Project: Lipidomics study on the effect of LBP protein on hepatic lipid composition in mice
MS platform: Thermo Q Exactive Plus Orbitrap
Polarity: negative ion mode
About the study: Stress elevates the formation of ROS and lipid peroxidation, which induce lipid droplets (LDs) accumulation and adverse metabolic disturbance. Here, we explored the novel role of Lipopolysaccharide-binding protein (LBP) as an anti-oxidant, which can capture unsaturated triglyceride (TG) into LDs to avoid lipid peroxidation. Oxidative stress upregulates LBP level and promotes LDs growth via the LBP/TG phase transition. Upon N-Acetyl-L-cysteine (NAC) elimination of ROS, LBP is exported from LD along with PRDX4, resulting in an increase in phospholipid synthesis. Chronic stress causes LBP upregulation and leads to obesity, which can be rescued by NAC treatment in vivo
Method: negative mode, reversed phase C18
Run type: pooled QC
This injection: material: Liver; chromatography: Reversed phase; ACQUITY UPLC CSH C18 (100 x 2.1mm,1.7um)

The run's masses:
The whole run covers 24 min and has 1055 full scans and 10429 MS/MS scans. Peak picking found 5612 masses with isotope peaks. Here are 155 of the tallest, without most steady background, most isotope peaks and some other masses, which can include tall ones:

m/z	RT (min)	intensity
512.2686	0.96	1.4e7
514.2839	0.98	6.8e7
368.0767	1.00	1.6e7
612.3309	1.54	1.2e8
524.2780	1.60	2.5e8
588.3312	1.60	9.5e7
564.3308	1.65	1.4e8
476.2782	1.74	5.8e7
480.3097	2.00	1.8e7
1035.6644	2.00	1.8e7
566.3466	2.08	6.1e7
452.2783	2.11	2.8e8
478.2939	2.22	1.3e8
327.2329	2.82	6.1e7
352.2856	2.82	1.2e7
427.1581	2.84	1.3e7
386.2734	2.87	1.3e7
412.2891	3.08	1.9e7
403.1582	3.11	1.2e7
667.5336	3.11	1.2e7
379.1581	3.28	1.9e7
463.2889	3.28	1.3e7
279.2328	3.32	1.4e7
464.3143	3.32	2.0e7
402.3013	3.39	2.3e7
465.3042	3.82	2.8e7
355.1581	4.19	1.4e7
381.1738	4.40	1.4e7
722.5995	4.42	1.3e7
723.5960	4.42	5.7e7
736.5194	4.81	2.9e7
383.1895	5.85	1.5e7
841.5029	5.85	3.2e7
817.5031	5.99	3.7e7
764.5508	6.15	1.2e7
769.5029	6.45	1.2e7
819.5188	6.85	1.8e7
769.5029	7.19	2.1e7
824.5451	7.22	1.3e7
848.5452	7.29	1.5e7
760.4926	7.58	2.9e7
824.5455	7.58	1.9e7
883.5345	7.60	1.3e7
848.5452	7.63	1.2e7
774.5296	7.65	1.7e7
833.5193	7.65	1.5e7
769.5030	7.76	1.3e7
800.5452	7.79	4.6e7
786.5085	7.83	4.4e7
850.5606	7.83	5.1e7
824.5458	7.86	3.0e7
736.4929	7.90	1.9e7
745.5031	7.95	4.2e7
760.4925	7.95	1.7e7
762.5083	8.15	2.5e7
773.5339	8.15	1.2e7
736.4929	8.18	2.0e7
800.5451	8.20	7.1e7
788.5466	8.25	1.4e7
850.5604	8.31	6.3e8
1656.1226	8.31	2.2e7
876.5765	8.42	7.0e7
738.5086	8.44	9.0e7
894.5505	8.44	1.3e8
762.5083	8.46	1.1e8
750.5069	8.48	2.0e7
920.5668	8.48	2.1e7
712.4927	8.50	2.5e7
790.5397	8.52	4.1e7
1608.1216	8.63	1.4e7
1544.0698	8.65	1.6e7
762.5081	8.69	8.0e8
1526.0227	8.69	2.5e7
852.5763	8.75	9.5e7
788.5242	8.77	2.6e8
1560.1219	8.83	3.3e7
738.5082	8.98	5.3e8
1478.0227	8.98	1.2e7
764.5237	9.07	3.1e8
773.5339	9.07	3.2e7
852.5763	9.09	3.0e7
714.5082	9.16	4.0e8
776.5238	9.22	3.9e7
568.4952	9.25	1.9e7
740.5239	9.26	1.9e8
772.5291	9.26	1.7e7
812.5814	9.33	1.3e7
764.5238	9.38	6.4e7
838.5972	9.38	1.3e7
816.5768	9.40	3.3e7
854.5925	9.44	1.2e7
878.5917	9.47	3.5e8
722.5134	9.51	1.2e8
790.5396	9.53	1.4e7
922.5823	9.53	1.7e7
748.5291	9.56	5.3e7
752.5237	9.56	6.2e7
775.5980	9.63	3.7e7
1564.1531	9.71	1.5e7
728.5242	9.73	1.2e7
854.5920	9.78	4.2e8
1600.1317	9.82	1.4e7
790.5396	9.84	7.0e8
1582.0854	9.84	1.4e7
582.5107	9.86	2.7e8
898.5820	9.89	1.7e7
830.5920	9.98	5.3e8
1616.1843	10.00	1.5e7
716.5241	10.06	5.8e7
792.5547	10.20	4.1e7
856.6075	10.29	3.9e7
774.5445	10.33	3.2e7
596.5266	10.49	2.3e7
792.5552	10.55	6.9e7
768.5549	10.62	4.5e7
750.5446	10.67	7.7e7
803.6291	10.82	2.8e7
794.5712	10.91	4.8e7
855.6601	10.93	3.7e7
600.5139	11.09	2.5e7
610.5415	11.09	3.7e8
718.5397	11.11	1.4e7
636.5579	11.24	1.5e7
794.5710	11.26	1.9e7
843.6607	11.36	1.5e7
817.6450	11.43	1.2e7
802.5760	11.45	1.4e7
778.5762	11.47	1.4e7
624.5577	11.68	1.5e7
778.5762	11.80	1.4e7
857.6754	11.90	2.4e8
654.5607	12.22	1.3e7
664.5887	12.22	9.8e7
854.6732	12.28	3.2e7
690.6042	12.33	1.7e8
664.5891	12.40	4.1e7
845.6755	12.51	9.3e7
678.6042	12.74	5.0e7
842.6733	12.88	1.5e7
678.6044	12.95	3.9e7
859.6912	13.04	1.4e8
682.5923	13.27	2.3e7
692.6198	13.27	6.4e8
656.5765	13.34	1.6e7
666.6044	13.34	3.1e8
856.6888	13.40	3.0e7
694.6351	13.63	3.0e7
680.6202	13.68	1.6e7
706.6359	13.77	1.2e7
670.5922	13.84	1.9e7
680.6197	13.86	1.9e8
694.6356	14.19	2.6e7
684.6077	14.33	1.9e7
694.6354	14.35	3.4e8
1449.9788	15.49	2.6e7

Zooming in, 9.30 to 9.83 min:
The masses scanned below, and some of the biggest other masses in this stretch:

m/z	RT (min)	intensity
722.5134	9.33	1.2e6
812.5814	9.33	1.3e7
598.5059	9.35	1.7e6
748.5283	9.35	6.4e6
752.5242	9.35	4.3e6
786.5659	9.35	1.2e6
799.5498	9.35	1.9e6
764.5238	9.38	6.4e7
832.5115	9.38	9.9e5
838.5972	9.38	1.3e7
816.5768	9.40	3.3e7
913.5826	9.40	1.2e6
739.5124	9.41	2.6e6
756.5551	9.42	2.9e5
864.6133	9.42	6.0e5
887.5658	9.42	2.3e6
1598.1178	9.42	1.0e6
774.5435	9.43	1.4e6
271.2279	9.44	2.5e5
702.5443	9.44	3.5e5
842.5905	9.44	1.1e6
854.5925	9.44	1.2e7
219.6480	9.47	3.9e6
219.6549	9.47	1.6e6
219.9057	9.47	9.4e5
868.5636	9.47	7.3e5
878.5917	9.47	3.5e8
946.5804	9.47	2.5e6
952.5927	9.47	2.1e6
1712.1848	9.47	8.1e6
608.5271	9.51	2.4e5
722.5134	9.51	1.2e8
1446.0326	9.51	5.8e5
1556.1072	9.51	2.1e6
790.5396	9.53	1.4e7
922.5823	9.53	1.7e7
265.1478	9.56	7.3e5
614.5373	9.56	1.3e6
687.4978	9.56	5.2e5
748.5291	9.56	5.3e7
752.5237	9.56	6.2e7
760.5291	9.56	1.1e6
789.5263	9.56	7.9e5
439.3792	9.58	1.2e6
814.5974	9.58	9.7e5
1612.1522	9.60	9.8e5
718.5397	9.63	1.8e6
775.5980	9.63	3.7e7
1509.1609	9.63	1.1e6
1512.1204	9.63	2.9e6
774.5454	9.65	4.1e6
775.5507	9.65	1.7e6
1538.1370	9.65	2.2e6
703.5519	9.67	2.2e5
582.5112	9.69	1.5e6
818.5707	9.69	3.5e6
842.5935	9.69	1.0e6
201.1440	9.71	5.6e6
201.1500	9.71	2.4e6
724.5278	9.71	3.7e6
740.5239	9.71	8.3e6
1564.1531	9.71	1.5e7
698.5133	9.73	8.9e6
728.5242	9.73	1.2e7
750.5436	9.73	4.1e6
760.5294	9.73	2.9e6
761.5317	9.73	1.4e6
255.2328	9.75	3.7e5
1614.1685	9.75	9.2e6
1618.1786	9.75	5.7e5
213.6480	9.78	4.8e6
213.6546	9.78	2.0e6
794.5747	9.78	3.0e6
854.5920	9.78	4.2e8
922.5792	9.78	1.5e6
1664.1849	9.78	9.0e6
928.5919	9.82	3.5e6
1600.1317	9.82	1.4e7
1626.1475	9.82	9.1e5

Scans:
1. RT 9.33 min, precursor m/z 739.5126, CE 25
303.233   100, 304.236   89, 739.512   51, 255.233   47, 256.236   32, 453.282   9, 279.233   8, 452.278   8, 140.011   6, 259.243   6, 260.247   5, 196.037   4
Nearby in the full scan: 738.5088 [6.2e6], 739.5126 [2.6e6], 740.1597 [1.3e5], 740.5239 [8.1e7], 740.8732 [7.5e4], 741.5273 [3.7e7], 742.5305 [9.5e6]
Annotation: Lipid PE 36:4 (C41H74NO8P, [M-H]-); chains and positions are not fixed. The selected precursor is its M+1 isotope peak.

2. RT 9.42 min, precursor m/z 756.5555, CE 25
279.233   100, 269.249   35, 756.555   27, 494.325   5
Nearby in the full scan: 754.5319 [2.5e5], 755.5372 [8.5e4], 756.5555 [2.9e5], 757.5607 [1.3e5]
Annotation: The ion is C42H79NO8P-.

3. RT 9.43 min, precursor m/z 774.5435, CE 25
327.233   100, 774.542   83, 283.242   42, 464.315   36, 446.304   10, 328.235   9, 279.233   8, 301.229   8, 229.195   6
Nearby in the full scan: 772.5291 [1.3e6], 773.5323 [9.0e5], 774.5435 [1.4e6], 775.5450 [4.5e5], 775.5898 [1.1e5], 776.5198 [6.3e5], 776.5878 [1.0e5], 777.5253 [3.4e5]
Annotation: Tentatively the lipid PE O-40:7 (C45H78NO7P, [M-H]-).

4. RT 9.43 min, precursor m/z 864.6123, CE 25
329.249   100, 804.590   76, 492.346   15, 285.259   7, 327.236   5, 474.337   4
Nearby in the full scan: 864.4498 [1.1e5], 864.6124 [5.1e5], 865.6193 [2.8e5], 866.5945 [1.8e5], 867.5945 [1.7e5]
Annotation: Likely formula C48H86NO7P ([M+HCOO]-, ion C49H87NO9P-). Likely class: Glycerophospholipids.

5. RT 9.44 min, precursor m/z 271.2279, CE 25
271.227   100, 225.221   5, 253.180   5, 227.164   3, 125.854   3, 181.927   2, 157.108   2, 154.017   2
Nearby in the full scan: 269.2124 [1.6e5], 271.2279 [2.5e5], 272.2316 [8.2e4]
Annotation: Mass differences fit CH2O2 to 225.221. Ion formula probably C16H31O3-.

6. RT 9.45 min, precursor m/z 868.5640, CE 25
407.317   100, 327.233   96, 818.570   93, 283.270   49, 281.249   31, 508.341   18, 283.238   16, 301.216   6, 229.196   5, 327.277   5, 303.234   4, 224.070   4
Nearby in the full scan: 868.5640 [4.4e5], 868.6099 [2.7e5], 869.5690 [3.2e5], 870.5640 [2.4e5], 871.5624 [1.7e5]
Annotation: Likely the lipid PC 40:6 (C48H84NO8P, [M+Cl]-).

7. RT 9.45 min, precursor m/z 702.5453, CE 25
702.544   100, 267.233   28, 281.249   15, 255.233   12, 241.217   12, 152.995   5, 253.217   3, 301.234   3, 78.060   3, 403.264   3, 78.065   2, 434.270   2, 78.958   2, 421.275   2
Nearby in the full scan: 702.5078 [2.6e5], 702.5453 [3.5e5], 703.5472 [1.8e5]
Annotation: Likely formula C39H78NO7P ([M-H]-, ion C39H77NO7P-). Likely class: Glycerophospholipids.

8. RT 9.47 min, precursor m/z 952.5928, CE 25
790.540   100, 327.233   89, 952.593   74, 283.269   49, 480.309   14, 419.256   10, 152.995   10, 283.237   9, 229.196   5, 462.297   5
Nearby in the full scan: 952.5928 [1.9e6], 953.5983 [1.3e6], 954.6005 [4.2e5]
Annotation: Mass differences fit C6H10O5 to 790.540. Ion formula probably C51H87NO13P-.
Structure candidates for C51H88NO13P [M-H]-, most likely first:
  0.50 CCC=CCC=CCC=CCC=CCC=CCC=CCCC(=O)OC(COC(=O)CCCCCCCCCCCCCCCCC)COP(=O)(O)OCCNCC1(O)OCC(O)C(O)C1O
  0.50 other

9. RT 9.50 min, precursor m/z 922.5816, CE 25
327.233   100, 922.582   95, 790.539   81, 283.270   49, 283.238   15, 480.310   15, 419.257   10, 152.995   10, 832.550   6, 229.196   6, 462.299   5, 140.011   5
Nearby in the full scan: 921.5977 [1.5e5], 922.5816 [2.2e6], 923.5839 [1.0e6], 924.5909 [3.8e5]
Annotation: Mass differences fit C5H8O4 to 790.539. Tentatively the lipid PS 42:6 (C48H82NO10P, [M+CH3COO]-).

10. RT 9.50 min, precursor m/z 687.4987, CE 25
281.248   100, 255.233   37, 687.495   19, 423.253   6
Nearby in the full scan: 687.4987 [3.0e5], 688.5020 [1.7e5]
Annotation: Tentatively CCCCCCC=CCCCCCCCCCC(=O)OC(COC(=O)CCCCCCCCCCCCCCC)COP(=O)(O)OC or a related isomer (C38H73O8P, [M-H]-).

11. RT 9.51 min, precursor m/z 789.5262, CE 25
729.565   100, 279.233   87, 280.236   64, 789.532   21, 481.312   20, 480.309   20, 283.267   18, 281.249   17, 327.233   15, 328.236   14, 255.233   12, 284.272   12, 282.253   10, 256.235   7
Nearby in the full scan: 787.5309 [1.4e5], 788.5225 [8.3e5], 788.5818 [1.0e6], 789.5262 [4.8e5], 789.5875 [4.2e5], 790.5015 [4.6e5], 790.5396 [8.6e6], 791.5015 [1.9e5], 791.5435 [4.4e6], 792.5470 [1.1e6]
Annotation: The ion is C45H75NO8P-. The selected precursor is its M+1 isotope peak.

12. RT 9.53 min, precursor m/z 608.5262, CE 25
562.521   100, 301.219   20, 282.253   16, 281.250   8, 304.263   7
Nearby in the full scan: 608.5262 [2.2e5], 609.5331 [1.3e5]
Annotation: The ion is C37H70NO5-.

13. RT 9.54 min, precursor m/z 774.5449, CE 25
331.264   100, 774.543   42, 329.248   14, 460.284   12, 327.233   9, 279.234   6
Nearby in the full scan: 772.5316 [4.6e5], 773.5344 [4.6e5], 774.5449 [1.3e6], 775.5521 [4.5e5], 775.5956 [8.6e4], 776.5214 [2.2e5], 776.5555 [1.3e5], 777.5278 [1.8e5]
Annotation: Tentatively the lipid PE O-40:7 (C45H78NO7P, [M-H]-).

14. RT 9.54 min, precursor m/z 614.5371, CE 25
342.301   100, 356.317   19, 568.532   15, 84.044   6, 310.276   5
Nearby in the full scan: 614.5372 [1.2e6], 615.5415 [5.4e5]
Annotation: The ion is C36H72NO6-.

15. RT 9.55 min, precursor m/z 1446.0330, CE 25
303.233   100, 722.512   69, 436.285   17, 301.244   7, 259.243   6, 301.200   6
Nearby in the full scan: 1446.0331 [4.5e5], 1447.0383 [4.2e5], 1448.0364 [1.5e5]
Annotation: The ion is C82H147N2O14P2-. Another ion of the same compound would help confirm this.

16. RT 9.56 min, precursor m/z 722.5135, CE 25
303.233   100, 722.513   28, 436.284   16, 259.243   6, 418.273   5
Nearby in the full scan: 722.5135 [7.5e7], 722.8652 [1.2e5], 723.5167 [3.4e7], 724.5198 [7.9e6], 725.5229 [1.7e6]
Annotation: The ion is C41H73NO7P-.

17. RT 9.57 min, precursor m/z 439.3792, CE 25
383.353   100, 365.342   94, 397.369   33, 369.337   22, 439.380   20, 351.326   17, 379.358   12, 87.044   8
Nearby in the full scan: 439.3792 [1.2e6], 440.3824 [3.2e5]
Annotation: The ion is C27H51O4-.

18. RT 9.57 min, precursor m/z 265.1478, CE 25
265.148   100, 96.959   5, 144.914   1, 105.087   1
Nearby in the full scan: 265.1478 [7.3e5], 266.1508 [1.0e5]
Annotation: Ion formula probably C12H25O4S-.

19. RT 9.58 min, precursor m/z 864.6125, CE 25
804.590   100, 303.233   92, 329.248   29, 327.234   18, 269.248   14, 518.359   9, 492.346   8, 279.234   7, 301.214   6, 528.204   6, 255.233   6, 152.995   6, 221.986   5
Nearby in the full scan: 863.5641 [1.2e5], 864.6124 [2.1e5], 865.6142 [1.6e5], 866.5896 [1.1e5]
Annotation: Mass differences fit C2H4O2 to 804.590. Tentatively the lipid PC O-40:6 (C48H86NO7P, [M+HCOO]-).

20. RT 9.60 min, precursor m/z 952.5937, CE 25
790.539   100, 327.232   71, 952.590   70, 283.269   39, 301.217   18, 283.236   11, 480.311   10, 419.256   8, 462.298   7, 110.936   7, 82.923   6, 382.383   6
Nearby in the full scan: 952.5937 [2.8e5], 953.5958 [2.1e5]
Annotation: Mass differences fit C6H10O5 to 790.539. Ion formula probably C51H87NO13P-.
Structure candidates for C51H88NO13P [M-H]-, most likely first:
  0.50 CCC=CCC=CCC=CCC=CCC=CCC=CCCC(=O)OC(COC(=O)CCCCCCCCCCCCCCCCC)COP(=O)(O)OCCNCC1(O)OCC(O)C(O)C1O
  0.50 other

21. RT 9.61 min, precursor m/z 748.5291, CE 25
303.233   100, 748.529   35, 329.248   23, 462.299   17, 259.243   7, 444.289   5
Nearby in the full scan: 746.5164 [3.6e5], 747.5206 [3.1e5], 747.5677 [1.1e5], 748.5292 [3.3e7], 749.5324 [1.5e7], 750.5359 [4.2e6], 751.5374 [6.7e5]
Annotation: The ion is C43H75NO7P-.

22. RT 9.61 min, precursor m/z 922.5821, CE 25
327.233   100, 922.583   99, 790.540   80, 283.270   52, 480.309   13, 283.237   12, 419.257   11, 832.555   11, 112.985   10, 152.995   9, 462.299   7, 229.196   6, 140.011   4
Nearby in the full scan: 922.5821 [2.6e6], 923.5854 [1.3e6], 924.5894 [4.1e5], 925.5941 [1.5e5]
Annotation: Mass differences fit C5H8O4 to 790.540. Tentatively the lipid PS 42:6 (C48H82NO10P, [M+CH3COO]-).

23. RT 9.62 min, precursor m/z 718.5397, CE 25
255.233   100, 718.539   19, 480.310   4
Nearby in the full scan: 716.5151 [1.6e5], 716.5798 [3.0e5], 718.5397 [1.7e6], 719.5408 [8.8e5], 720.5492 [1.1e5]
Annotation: The ion is C39H77NO8P-.

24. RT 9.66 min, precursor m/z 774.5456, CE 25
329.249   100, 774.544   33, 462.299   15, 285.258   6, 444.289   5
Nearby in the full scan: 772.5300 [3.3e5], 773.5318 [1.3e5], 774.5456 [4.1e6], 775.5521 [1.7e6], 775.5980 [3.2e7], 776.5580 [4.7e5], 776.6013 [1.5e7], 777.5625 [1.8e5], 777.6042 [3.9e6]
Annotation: Tentatively the lipid PE O-40:7 (C45H78NO7P, [M-H]-).

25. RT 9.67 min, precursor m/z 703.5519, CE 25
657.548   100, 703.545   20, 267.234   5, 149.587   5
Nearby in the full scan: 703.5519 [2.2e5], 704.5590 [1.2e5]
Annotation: Ion formula probably C43H75O7-. This scan alone may not settle the call.

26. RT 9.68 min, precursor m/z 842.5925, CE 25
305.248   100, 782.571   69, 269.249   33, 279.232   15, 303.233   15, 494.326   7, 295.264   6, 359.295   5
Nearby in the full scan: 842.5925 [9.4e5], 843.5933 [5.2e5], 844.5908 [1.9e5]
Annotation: Level 3: PC 17:0_20:3 | C45H84NO8P | [M+HCOO]-.

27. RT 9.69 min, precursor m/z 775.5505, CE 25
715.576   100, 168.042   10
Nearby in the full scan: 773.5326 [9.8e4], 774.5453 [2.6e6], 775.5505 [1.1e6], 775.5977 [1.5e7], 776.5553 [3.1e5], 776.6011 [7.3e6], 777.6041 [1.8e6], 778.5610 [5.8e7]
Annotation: The ion is C42H80O10P-. This scan alone may not settle the call. The spectrum may be mixed.

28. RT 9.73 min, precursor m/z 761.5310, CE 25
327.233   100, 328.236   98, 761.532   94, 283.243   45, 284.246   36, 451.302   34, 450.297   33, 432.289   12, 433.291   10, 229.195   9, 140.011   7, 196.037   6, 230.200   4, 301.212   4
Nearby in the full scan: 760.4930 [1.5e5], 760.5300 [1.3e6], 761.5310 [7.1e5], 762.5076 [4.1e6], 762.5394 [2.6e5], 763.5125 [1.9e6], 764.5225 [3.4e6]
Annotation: Ion formula probably C44H75NO7P-.

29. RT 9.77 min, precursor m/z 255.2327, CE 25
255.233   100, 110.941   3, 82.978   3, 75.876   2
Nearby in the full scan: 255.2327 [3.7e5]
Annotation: Ion formula probably C16H31O2-. May be an in-source fragment.

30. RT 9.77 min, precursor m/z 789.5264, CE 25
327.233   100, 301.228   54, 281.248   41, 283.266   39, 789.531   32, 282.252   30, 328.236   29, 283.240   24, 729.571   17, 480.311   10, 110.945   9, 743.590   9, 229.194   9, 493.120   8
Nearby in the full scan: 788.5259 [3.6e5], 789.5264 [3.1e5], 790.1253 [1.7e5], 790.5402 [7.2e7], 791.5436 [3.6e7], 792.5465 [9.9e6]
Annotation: The ion is C45H75NO8P-. The selected precursor is its M+1 isotope peak.

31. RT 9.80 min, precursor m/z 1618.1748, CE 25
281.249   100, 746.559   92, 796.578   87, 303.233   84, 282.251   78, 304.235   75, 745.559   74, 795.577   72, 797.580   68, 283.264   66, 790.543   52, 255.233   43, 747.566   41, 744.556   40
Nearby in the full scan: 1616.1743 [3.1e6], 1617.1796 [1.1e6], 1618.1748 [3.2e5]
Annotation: Ion formula probably C92H167N2O16P2-. Another ion of the same compound would help confirm this. Some main peaks are unassigned, so the spectrum may be mixed.

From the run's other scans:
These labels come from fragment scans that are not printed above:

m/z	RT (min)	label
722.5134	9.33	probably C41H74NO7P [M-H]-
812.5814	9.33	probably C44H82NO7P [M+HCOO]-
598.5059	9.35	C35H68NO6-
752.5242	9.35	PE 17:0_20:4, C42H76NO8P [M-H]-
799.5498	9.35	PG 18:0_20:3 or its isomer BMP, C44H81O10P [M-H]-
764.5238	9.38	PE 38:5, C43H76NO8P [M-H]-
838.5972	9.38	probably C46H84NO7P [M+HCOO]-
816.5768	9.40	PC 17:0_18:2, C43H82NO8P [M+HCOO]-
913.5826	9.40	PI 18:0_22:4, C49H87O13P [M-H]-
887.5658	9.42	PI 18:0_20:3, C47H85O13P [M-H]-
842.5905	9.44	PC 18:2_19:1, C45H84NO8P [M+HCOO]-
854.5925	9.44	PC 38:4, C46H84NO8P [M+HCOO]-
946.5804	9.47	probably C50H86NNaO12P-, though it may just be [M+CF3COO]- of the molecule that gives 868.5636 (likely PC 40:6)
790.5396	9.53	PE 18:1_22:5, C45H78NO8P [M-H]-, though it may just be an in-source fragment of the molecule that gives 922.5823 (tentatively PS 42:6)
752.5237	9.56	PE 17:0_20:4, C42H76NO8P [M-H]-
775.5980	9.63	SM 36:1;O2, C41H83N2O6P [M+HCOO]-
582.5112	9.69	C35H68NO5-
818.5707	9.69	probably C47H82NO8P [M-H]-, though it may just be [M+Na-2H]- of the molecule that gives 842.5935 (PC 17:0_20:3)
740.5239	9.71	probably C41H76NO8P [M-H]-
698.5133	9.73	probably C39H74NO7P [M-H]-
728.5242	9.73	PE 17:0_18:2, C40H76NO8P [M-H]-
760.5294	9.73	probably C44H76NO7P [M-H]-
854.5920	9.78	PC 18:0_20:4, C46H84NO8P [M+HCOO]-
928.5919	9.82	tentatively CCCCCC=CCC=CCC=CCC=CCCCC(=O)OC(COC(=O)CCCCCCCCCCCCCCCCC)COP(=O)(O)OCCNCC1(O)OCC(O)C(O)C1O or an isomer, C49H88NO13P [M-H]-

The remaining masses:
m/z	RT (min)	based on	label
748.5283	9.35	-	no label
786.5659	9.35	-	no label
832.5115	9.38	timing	probably [M-H+HCOONa]- of the molecule that gives 764.5238 (PE 38:5)
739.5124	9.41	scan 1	perhaps an isotope peak of C41H73NO8P-
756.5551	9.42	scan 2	C42H79NO8P-
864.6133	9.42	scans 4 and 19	tentatively PC O-40:6, C48H86NO7P [M+HCOO]-
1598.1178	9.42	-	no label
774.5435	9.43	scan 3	tentatively PE O-40:7, C45H78NO7P [M-H]-
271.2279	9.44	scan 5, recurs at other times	tentatively C16H31O3- (perhaps background, or a peak's tail)
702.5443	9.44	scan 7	probably C39H78NO7P [M-H]-
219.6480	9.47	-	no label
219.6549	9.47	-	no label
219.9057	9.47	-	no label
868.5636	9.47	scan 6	likely PC 40:6, C48H84NO8P [M+Cl]-
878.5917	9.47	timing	probably [M+HCOO]- of the molecule that gives 868.5636 (likely PC 40:6)
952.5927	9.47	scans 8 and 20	tentatively C51H87NO13P-
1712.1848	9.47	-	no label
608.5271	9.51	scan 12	C37H70NO5-
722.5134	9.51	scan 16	C41H73NO7P-
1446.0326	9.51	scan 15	probably C82H147N2O14P2-
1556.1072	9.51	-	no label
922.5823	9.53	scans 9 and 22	tentatively PS 42:6, C48H82NO10P [M+CH3COO]-
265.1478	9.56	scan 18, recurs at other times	tentatively C12H25O4S- (perhaps background, or a peak's tail)
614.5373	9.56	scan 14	C36H72NO6-
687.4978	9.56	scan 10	tentatively CCCCCCC=CCCCCCCCCCC(=O)OC(COC(=O)CCCCCCCCCCCCCCC)COP(=O)(O)OC or an isomer, C38H73O8P [M-H]-
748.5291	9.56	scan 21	C43H75NO7P-
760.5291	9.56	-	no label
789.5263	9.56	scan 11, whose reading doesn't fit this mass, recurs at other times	no label (perhaps background, or a peak's tail)
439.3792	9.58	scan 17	C27H51O4-
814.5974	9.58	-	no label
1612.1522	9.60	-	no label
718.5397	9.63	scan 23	C39H77NO8P-
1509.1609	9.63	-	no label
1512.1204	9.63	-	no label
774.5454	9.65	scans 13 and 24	tentatively PE O-40:7, C45H78NO7P [M-H]-
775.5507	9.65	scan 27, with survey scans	probably an isotope peak of 774.5454, and not the ion that its scan alone suggests
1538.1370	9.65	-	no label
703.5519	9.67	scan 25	tentatively C43H75O7-
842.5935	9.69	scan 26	PC 17:0_20:3, C45H84NO8P [M+HCOO]-
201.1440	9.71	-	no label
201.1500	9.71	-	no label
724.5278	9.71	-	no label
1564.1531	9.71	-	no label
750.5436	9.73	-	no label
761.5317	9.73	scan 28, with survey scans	probably an isotope peak of 760.5294
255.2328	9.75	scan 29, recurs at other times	tentatively C16H31O2- (perhaps background, or a peak's tail)
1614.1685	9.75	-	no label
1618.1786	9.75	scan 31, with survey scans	probably an isotope peak of 1614.1685, and not the ion that its scan alone suggests
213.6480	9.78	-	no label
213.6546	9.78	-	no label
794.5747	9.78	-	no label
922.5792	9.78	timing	probably [M+HCOO+HCOONa]- of the molecule that gives 854.5920 (PC 18:0_20:4)
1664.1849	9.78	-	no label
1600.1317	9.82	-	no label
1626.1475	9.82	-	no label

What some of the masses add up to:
- At 9.38 min, 2 masses probably come from one molecule, PE 38:5 (C43H76NO8P): 764.5238 [M-H]- and 832.5115 [M-H+HCOONa]-.
- At 9.47 min, 2 masses probably come from one molecule, likely PC 40:6 (C48H84NO8P): 868.5636 [M+Cl]- and 878.5917 [M+HCOO]-.
- At 9.78 min, 2 masses probably come from one molecule, PC 18:0_20:4 (C46H84NO8P): 854.5920 [M+HCOO]- and 922.5792 [M+HCOO+HCOONa]-.